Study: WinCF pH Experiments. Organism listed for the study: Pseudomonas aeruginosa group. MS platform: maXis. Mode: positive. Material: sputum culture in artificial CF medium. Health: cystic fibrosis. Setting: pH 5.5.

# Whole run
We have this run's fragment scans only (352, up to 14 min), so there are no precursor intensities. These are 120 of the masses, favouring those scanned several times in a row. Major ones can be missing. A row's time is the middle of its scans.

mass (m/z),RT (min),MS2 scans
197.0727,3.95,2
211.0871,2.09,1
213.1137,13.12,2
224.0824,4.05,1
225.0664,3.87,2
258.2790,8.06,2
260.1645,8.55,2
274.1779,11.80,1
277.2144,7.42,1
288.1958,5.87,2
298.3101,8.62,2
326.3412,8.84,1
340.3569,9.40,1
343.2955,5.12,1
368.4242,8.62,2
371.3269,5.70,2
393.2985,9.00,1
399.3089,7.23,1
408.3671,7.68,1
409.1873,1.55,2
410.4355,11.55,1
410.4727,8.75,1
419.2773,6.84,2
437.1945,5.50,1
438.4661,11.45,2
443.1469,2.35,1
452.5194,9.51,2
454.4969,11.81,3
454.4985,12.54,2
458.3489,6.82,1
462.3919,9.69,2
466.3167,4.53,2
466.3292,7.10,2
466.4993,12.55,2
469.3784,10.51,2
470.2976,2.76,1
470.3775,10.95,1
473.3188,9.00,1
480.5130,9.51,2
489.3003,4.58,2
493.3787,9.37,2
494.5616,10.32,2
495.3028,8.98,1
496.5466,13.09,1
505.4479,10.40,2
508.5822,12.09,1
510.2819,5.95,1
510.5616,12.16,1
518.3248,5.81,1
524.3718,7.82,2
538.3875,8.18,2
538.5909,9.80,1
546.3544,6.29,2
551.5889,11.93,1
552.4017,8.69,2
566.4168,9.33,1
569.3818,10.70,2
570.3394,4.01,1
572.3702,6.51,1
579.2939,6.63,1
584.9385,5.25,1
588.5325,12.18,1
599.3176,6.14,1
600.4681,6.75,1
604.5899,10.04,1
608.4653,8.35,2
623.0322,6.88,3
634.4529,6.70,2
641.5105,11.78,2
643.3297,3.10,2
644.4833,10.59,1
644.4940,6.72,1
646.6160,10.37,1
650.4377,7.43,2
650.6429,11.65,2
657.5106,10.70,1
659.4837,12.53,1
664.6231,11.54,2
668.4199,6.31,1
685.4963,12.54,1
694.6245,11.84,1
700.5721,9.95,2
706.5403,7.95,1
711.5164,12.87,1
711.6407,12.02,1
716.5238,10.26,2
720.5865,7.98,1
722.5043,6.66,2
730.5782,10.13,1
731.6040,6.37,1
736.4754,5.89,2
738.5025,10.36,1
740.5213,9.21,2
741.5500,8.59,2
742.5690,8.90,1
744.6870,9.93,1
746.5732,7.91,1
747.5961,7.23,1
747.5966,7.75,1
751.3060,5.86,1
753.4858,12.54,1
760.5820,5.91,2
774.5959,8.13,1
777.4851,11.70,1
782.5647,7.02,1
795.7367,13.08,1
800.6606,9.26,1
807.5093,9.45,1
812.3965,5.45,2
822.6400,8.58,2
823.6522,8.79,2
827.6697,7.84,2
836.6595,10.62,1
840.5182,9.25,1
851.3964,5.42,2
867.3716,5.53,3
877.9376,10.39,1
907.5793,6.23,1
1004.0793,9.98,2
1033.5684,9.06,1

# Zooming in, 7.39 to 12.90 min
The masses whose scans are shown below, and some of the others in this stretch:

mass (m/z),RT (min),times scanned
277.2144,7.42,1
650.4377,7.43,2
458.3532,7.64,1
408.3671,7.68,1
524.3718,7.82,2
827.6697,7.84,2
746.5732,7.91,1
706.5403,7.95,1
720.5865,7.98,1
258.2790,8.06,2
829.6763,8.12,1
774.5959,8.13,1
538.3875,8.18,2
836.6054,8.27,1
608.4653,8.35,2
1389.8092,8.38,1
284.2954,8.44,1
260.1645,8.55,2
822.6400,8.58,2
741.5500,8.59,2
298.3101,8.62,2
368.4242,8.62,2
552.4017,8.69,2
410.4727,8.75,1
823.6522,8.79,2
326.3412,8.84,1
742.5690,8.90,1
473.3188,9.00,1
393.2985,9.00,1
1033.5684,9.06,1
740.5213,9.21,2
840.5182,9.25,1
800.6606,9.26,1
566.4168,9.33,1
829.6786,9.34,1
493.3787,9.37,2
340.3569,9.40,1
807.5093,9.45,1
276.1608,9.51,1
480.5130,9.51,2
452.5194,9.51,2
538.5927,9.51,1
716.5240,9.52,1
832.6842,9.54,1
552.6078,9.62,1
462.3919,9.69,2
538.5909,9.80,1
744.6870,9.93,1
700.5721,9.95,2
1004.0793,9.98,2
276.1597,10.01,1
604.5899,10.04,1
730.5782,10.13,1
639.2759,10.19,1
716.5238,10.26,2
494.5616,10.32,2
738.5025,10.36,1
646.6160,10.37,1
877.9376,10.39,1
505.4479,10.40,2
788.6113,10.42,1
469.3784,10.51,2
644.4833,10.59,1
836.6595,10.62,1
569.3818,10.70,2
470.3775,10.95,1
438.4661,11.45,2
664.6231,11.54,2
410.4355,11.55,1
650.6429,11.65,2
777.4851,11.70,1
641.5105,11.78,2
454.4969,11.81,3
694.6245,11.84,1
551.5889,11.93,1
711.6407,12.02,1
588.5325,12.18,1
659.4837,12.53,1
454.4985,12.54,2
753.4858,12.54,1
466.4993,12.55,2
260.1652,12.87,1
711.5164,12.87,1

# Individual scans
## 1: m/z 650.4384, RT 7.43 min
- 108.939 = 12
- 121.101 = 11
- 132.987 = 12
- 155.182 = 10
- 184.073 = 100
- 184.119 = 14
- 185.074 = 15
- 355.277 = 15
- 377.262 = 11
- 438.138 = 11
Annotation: Likely the lipid PC 25:1;O (C33H64NO9P, [M+H]+). Estimated probability 0.75.
Annotated peaks: 121.101 = C9H13+; 184.073 = C5H15NO4P+

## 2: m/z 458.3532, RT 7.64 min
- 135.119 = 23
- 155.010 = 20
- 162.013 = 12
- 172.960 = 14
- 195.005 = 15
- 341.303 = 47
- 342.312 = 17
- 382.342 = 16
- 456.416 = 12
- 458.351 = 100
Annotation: Unassigned.

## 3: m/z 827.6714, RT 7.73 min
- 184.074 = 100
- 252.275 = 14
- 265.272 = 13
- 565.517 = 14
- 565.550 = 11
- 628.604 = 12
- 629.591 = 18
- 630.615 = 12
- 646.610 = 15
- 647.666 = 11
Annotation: Tentatively the lipid PC O-40:3 (C48H92NO7P, [M+H]+). The selected precursor is its M+1 isotope peak. Estimated probability 0.57.

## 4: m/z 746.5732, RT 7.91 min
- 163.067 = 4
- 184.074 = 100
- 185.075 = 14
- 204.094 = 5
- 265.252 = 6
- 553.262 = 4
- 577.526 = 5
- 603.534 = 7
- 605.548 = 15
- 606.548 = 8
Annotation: Tentative composition C41H81NO8P+. Estimated probability 0.84. Likely class: Glycerophospholipids.
Annotated peaks: 184.074 = C5H15NO4P+; 265.252 = C18H33O+; 603.534 = C39H71O4+; 605.548 = C39H73O4+ (loss of C2H8NO4P)

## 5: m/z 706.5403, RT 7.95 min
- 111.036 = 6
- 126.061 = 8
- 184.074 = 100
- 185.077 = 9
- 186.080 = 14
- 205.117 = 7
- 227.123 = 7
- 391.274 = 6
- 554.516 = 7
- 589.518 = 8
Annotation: Level 3: PC 30:0 | C38H76NO8P | [M+H]+.
Annotated peaks: 184.074 = C5H15NO4P+; 554.516 = C34H68NO4+ (loss of C4H9O4P)

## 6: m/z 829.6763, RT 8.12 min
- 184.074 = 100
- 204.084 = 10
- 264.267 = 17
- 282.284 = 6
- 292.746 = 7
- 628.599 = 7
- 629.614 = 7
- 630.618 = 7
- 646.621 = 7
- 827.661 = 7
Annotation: Tentative composition C47H94N2O7P+. Estimated probability 0.58.
Annotated peaks: 184.074 = C5H15NO4P+; 264.267 = C18H34N+; 630.618 = C42H80NO2+ (loss of C5H14NO5P)

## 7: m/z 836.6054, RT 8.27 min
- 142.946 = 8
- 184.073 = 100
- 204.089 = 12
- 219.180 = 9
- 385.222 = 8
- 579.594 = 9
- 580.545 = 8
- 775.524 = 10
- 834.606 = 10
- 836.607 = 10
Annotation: Unassigned.

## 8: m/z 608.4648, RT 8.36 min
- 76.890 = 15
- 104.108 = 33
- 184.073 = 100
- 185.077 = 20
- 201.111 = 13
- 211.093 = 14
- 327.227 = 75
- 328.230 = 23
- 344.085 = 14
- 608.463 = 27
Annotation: LPC 24:0, C32H66NO7P, [M+H]+; lysophosphatidylcholine by its class-specific fragments.
Annotated peaks: 104.108 = C5H14NO+; 184.073 = C5H15NO4P+; 201.111 = C10H17O4+; 608.463 = C32H67NO7P+ (precursor)

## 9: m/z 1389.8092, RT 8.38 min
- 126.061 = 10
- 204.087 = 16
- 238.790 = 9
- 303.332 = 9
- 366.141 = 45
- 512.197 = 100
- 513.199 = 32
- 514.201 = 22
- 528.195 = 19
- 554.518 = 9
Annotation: Composition C66H121N2O28+; not identified further. Estimated probability 0.93.
Candidates for C66H120N2O28 [M+H]+, with the chance of each: Fuc-GA1 t18:0/16:1, CCCCCCCCCC=CCCCCC(=O)NC(COC1OC(CO)C(OC2OC(CO)C(OC3OC(CO)C(O)C(OC4OC(CO)C(O)C(O)C4OC4OC(C)C(O)C(O)C4O)C3NC(C)=O)C(O)C2O)C(O)C1O)C(O)C(O)CCCCCCCCCCCCCC 0.18; GalGb4Cer d18:1/16:0, CCCCCCCCCCCCCC=CC(O)C(COC1OC(CO)C(OC2OC(CO)C(OC3OC(CO)C(O)C(OC4OC(CO)C(O)C(OC5OC(CO)C(O)C(O)C5O)C4NC(C)=O)C3O)C(O)C2O)C(O)C1O)NC(=O)CCCCCCCCCCCCCCC 0.10; NOR1 d18:1/16:0, CCCCCCCCCCCCCC=CC(O)C(COC1OC(CO)C(OC2OC(CO)C(OC3OC(CO)C(O)C(OC4OC(CO)C(OC5OC(CO)C(O)C(O)C5O)C(O)C4NC(C)=O)C3O)C(O)C2O)C(O)C1O)NC(=O)CCCCCCCCCCCCCCC 0.03; CCCCCCCCCCCCCC=CC(O)C(COC1OC(CO)C(OC2OC(CO)C(O)C(OC3OC(CO)C(OC4OC(CO)C(O)C(OC5OC(CO)C(O)C(O)C5O)C4O)C(O)C3NC(C)=O)C2O)C(O)C1O)NC(=O)CCCCCCCCCCCCCCC 0.03; none of these 0.66
Annotated peaks: 204.087 = C8H14NO5+; 366.141 = C14H24NO10+; 512.197 = C20H34NO14+

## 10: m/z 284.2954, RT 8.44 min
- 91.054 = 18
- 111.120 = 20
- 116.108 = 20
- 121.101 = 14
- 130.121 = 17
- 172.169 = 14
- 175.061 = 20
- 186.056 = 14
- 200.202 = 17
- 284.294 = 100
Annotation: Tentative composition C18H38NO+. Much of the strong signal is not assigned to this ion.

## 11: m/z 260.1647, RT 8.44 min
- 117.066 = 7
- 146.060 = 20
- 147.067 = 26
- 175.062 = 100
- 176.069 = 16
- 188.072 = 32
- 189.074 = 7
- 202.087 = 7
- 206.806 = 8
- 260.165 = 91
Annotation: [M+H]+ of C16H21NO2; probably 2-heptyl-3-hydroxy-4(1H)-Quinolone, CCCCCCCc1nc2ccccc2c(O)c1O or a near isomer. Estimated probability 0.75.
Candidates for C16H21NO2 [M+H]+, with the chance of each: 2-heptyl-3-hydroxy-4(1H)-Quinolone, CCCCCCCc1nc2ccccc2c(O)c1O 0.43; none of these 0.57
Annotated peaks: 146.060 = C9H8NO+ (loss of C7H14O); 147.067 = C9H9NO+•; 175.062 = C10H9NO2+•; 176.069 = C10H10NO2+ (loss of C6H12); 202.087 = C12H12NO2+ (loss of C4H10); 260.165 = C16H22NO2+ (precursor)

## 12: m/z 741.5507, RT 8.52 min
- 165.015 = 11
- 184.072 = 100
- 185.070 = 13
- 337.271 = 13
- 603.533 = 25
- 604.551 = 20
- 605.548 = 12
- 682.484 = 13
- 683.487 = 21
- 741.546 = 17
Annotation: Tentative composition C41H78N2O7P+. This scan alone may not settle the call. Estimated probability 0.70.
Annotated peaks: 184.072 = C5H15NO4P+; 185.070 = C11H9N2O+; 682.484 = C38H69NO7P+ (loss of C3H9N); 683.487 = C38H70NO7P+•; 741.546 = C41H78N2O7P+ (precursor)

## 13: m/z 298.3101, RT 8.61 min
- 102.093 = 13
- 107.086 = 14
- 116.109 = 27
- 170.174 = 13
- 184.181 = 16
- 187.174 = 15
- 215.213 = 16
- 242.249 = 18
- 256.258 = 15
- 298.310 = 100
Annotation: Tentative composition C19H40NO+. Much of the strong signal is not assigned to this ion.

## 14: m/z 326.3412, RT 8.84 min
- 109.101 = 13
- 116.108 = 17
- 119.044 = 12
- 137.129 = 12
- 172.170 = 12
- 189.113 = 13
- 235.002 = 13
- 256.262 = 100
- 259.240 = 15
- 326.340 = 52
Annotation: [M+H]+ of C21H43NO; probably amylamine-C16:0, CCCCCCCCCCCCCCCC(=O)NCCCCC or a near isomer. Estimated probability 0.75. Likely class: Fatty Acyls.
Candidates for C21H43NO [M+H]+, with the chance of each: amylamine-C16:0, CCCCCCCCCCCCCCCC(=O)NCCCCC 0.14; none of these 0.86
Annotated peaks: 109.101 = C8H13+; 116.108 = C6H14NO+; 172.170 = C10H22NO+ (loss of C11H22); 256.262 = C16H34NO+ (loss of C5H10); 326.340 = C21H44NO+ (precursor)

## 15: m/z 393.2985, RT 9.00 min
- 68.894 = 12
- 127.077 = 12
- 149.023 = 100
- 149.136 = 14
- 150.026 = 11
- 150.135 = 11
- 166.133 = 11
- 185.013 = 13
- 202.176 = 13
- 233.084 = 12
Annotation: Tentative composition C22H42NaO4+. This scan alone may not settle the call.

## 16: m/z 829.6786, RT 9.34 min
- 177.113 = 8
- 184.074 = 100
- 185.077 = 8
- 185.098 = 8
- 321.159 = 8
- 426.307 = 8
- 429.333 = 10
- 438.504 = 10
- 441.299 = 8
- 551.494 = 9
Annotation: Tentative composition C47H94N2O7P+.
Annotated peaks: 184.074 = C5H15NO4P+; 438.504 = C30H64N+

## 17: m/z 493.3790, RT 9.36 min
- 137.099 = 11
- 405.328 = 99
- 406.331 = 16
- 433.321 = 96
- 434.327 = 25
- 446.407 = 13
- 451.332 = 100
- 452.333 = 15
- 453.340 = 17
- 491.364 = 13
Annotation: Tentative composition C32H49N2O2+. Estimated probability 0.58.
Annotated peaks: 405.328 = C28H41N2+ (loss of C4H8O2); 433.321 = C29H41N2O+ (loss of C3H8O); 451.332 = C29H43N2O2+ (loss of C3H6)

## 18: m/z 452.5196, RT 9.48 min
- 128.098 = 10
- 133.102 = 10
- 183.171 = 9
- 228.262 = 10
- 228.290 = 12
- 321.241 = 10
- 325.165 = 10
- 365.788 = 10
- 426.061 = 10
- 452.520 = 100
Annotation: Tentative composition C31H66N+. This scan alone may not settle the call.

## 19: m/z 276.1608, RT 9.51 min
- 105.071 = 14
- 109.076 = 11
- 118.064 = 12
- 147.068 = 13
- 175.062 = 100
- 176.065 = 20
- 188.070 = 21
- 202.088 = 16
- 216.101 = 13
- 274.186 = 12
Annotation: Tentative composition C16H22NO3+. Estimated probability 0.60.
Annotated peaks: 118.064 = C8H8N+ (loss of C8H14O3); 147.068 = C9H9NO+•; 175.062 = C10H9NO2+•; 188.070 = C11H10NO2+ (loss of C5H12O); 216.101 = C13H14NO2+ (loss of C3H8O)

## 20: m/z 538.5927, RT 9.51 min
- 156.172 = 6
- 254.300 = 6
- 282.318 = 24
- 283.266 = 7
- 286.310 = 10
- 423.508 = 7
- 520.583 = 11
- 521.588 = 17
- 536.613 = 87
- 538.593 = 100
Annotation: Tentative composition C36H76NO+.

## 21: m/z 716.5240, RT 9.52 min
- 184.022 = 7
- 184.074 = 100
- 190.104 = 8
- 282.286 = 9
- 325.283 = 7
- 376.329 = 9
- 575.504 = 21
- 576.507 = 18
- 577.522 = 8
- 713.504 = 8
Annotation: Composition C39H75NO8P+; not identified further. Estimated probability 0.98. Likely class: Glycerophospholipids.
Annotated peaks: 184.074 = C5H15NO4P+; 575.504 = C37H67O4+ (loss of C2H8NO4P); 576.507 = C33H71NO4P+ (loss of C6H4O4); 577.522 = C37H69O4+ (loss of C2H6NO4P)

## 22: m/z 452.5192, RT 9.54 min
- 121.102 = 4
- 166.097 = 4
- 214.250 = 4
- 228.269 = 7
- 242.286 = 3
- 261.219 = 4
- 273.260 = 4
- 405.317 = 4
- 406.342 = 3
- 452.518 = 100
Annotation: Tentative composition C31H66N+.

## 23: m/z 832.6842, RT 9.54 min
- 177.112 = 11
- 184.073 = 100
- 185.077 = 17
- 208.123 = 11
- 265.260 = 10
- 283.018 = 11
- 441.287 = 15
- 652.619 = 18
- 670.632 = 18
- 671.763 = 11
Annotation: Neutral losses: C6H10O5 to 670.632, C6H12O6 to 652.619.

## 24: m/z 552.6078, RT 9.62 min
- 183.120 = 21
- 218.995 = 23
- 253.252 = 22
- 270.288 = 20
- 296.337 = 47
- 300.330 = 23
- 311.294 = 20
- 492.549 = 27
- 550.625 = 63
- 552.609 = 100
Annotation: Tentative composition C37H78NO+. Much of the strong signal is not assigned to this ion.

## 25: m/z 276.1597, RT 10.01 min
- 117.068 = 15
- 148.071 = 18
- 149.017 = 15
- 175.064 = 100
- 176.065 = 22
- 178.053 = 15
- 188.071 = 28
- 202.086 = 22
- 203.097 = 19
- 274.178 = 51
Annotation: C16H22NO3+; most likely C16H21NO3 as [M+H]+. No structure assigned.

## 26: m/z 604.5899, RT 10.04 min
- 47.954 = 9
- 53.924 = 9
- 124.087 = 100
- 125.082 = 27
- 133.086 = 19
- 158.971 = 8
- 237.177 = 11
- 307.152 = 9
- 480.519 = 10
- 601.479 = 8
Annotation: Low-mass fragments fit 133.086 C6H13O3+.

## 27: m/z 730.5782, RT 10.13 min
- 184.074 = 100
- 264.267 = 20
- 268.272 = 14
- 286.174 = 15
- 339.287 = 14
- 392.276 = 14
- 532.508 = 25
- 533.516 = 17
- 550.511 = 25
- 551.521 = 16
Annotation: Tentative composition C41H81NO7P+. This scan alone may not settle the call. Estimated probability 0.77.
Annotated peaks: 184.074 = C5H15NO4P+; 264.267 = C18H34N+; 339.287 = C21H39O3+; 532.508 = C35H66NO2+ (loss of C6H15O5P); 551.521 = C39H67O+

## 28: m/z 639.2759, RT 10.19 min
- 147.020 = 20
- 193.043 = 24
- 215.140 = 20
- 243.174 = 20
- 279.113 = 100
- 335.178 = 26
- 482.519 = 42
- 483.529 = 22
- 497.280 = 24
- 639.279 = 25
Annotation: Unassigned.

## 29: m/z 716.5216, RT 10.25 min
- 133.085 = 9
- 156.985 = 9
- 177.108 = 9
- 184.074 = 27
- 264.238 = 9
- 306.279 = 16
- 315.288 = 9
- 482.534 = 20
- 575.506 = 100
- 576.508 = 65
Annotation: Composition C39H75NO8P+; not identified further. Estimated probability 0.99.
Annotated peaks: 184.074 = C5H15NO4P+; 306.279 = C20H36NO+; 315.288 = C19H39O3+; 575.506 = C37H67O4+ (loss of C2H8NO4P); 576.508 = C33H71NO4P+ (loss of C6H4O4)

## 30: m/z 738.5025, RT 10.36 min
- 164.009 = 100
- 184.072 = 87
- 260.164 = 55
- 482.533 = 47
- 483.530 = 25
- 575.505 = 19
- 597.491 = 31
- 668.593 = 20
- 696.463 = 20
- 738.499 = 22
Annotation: Tentative composition C41H73NO8P+. This scan alone may not settle the call.

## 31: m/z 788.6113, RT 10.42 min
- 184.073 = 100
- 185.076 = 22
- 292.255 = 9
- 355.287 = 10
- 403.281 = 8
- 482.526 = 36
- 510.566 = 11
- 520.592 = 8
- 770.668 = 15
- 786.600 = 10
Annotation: Tentatively the lipid PC 36:1 (C44H86NO8P, [M+H]+). Estimated probability 0.58.
Annotated peaks: 184.073 = C5H15NO4P+; 355.287 = C24H37NO+•; 482.526 = C32H68NO+

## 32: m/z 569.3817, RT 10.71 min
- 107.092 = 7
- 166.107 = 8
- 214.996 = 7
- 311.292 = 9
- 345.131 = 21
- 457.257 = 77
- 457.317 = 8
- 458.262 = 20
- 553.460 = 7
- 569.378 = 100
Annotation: Tentatively Tris(2-ethylhexyl)trimellitate, CCCCC(CC)COC(=O)c1ccc(C(=O)OCC(CC)CCCC)c(C(=O)OCC(CC)CCCC)c1 or a related isomer (C33H54O6, [M+Na]+). Estimated probability 0.62.
Candidates for C33H54O6 [M+Na]+, with the chance of each: Tris(2-ethylhexyl)trimellitate, CCCCC(CC)COC(=O)c1ccc(C(=O)OCC(CC)CCCC)c(C(=O)OCC(CC)CCCC)c1 0.43; trioctyl benzene-1,2,4-tricarboxylate, CCCCCCCCOC(=O)c1ccc(C(=O)OCCCCCCCC)c(C(=O)OCCCCCCCC)c1 0.07; none of these 0.50
Annotated peaks: 311.292 = C20H39O2+; 345.131 = C17H22NaO6+; 457.257 = C25H38NaO6+ (loss of C8H16); 569.378 = C33H54NaO6+ (precursor)

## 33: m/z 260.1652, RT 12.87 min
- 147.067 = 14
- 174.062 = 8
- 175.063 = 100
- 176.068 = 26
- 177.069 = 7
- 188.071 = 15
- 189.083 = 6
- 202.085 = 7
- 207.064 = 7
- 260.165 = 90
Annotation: C16H22NO2+; most likely C16H21NO2 as [M+H]+. No structure assigned. Estimated probability 0.98. Likely class: Quinolines and derivatives.
Candidates for C16H21NO2 [M+H]+, with the chance of each: 2-heptyl-3-hydroxy-4(1H)-Quinolone, CCCCCCCc1nc2ccccc2c(O)c1O 0.21; none of these 0.79
Annotated peaks: 147.067 = C9H9NO+•; 175.063 = C10H9NO2+•; 188.071 = C11H10NO2+ (loss of C5H12); 202.085 = C12H12NO2+ (loss of C4H10); 260.165 = C16H22NO2+ (precursor)

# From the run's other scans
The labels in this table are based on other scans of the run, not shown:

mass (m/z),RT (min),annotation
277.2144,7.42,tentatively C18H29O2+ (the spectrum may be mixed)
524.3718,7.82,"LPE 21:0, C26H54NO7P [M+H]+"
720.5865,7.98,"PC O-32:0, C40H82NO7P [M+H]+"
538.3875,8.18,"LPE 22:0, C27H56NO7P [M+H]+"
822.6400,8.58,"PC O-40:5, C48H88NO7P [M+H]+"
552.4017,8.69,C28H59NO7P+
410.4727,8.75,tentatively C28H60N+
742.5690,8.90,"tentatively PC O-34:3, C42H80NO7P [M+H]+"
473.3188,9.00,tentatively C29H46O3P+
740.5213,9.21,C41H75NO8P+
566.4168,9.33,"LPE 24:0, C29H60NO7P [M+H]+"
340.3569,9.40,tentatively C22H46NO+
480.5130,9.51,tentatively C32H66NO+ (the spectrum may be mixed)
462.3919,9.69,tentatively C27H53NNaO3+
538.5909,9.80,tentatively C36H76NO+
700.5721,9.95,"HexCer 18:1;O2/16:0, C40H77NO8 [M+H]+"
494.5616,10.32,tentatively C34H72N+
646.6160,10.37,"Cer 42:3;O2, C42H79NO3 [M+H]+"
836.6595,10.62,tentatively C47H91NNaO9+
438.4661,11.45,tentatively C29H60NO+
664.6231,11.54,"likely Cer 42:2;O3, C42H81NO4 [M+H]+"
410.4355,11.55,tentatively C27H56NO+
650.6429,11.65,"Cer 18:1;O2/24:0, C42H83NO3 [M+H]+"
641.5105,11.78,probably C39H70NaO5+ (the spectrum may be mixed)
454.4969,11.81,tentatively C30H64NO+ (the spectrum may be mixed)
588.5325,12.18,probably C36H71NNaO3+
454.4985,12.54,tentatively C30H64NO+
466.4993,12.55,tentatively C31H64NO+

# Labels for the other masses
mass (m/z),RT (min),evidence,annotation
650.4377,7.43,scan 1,"likely PC 25:1;O, C33H64NO9P [M+H]+"
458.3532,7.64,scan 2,unlabelled
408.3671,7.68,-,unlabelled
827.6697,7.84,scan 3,perhaps an isotope peak of C48H93NO7P+
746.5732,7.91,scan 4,tentatively C41H81NO8P+
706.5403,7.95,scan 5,"PC 30:0, C38H76NO8P [M+H]+"
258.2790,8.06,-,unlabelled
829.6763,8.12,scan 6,tentatively C47H94N2O7P+
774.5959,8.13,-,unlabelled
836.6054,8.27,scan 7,unlabelled
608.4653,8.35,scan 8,"LPC 24:0, C32H66NO7P [M+H]+"
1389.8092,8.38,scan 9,C66H121N2O28+
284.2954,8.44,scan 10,tentatively C18H38NO+ (the spectrum may be mixed)
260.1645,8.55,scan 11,"likely 2-heptyl-3-hydroxy-4(1H)-Quinolone or an isomer, C16H21NO2 [M+H]+"
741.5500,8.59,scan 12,tentatively C41H78N2O7P+
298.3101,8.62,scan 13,tentatively C19H40NO+ (the spectrum may be mixed)
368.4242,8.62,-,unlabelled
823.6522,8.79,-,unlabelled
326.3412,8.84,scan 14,"likely amylamine-C16:0 or an isomer, C21H43NO [M+H]+, usually a lab contaminant"
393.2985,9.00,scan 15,tentatively C22H42NaO4+
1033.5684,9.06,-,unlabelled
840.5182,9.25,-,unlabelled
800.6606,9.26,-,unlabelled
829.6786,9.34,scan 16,tentatively C47H94N2O7P+
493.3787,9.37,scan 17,tentatively C32H49N2O2+
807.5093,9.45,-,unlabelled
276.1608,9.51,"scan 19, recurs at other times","tentatively C16H22NO3+ (perhaps background, or a peak's tail)"
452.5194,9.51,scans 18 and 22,tentatively C31H66N+
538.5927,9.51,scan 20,tentatively C36H76NO+
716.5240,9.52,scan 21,C39H75NO8P+
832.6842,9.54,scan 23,unlabelled
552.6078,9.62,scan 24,tentatively C37H78NO+ (the spectrum may be mixed)
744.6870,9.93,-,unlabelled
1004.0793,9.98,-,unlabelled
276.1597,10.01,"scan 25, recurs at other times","probably C16H21NO3 [M+H]+ (perhaps background, or a peak's tail)"
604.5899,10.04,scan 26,unlabelled
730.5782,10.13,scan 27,tentatively C41H81NO7P+
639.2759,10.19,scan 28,unlabelled
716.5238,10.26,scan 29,C39H75NO8P+
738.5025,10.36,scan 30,tentatively C41H73NO8P+
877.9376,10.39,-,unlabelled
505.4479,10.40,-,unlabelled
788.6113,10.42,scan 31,"tentatively PC 36:1, C44H86NO8P [M+H]+"
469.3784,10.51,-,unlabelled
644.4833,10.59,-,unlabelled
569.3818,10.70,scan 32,"tentatively Tris(2-ethylhexyl)trimellitate or an isomer, C33H54O6 [M+Na]+, usually a lab contaminant"
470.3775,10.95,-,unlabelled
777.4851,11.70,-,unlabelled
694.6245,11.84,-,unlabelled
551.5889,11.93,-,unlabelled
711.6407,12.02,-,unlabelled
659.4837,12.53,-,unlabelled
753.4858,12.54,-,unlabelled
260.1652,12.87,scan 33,probably C16H21NO2 [M+H]+
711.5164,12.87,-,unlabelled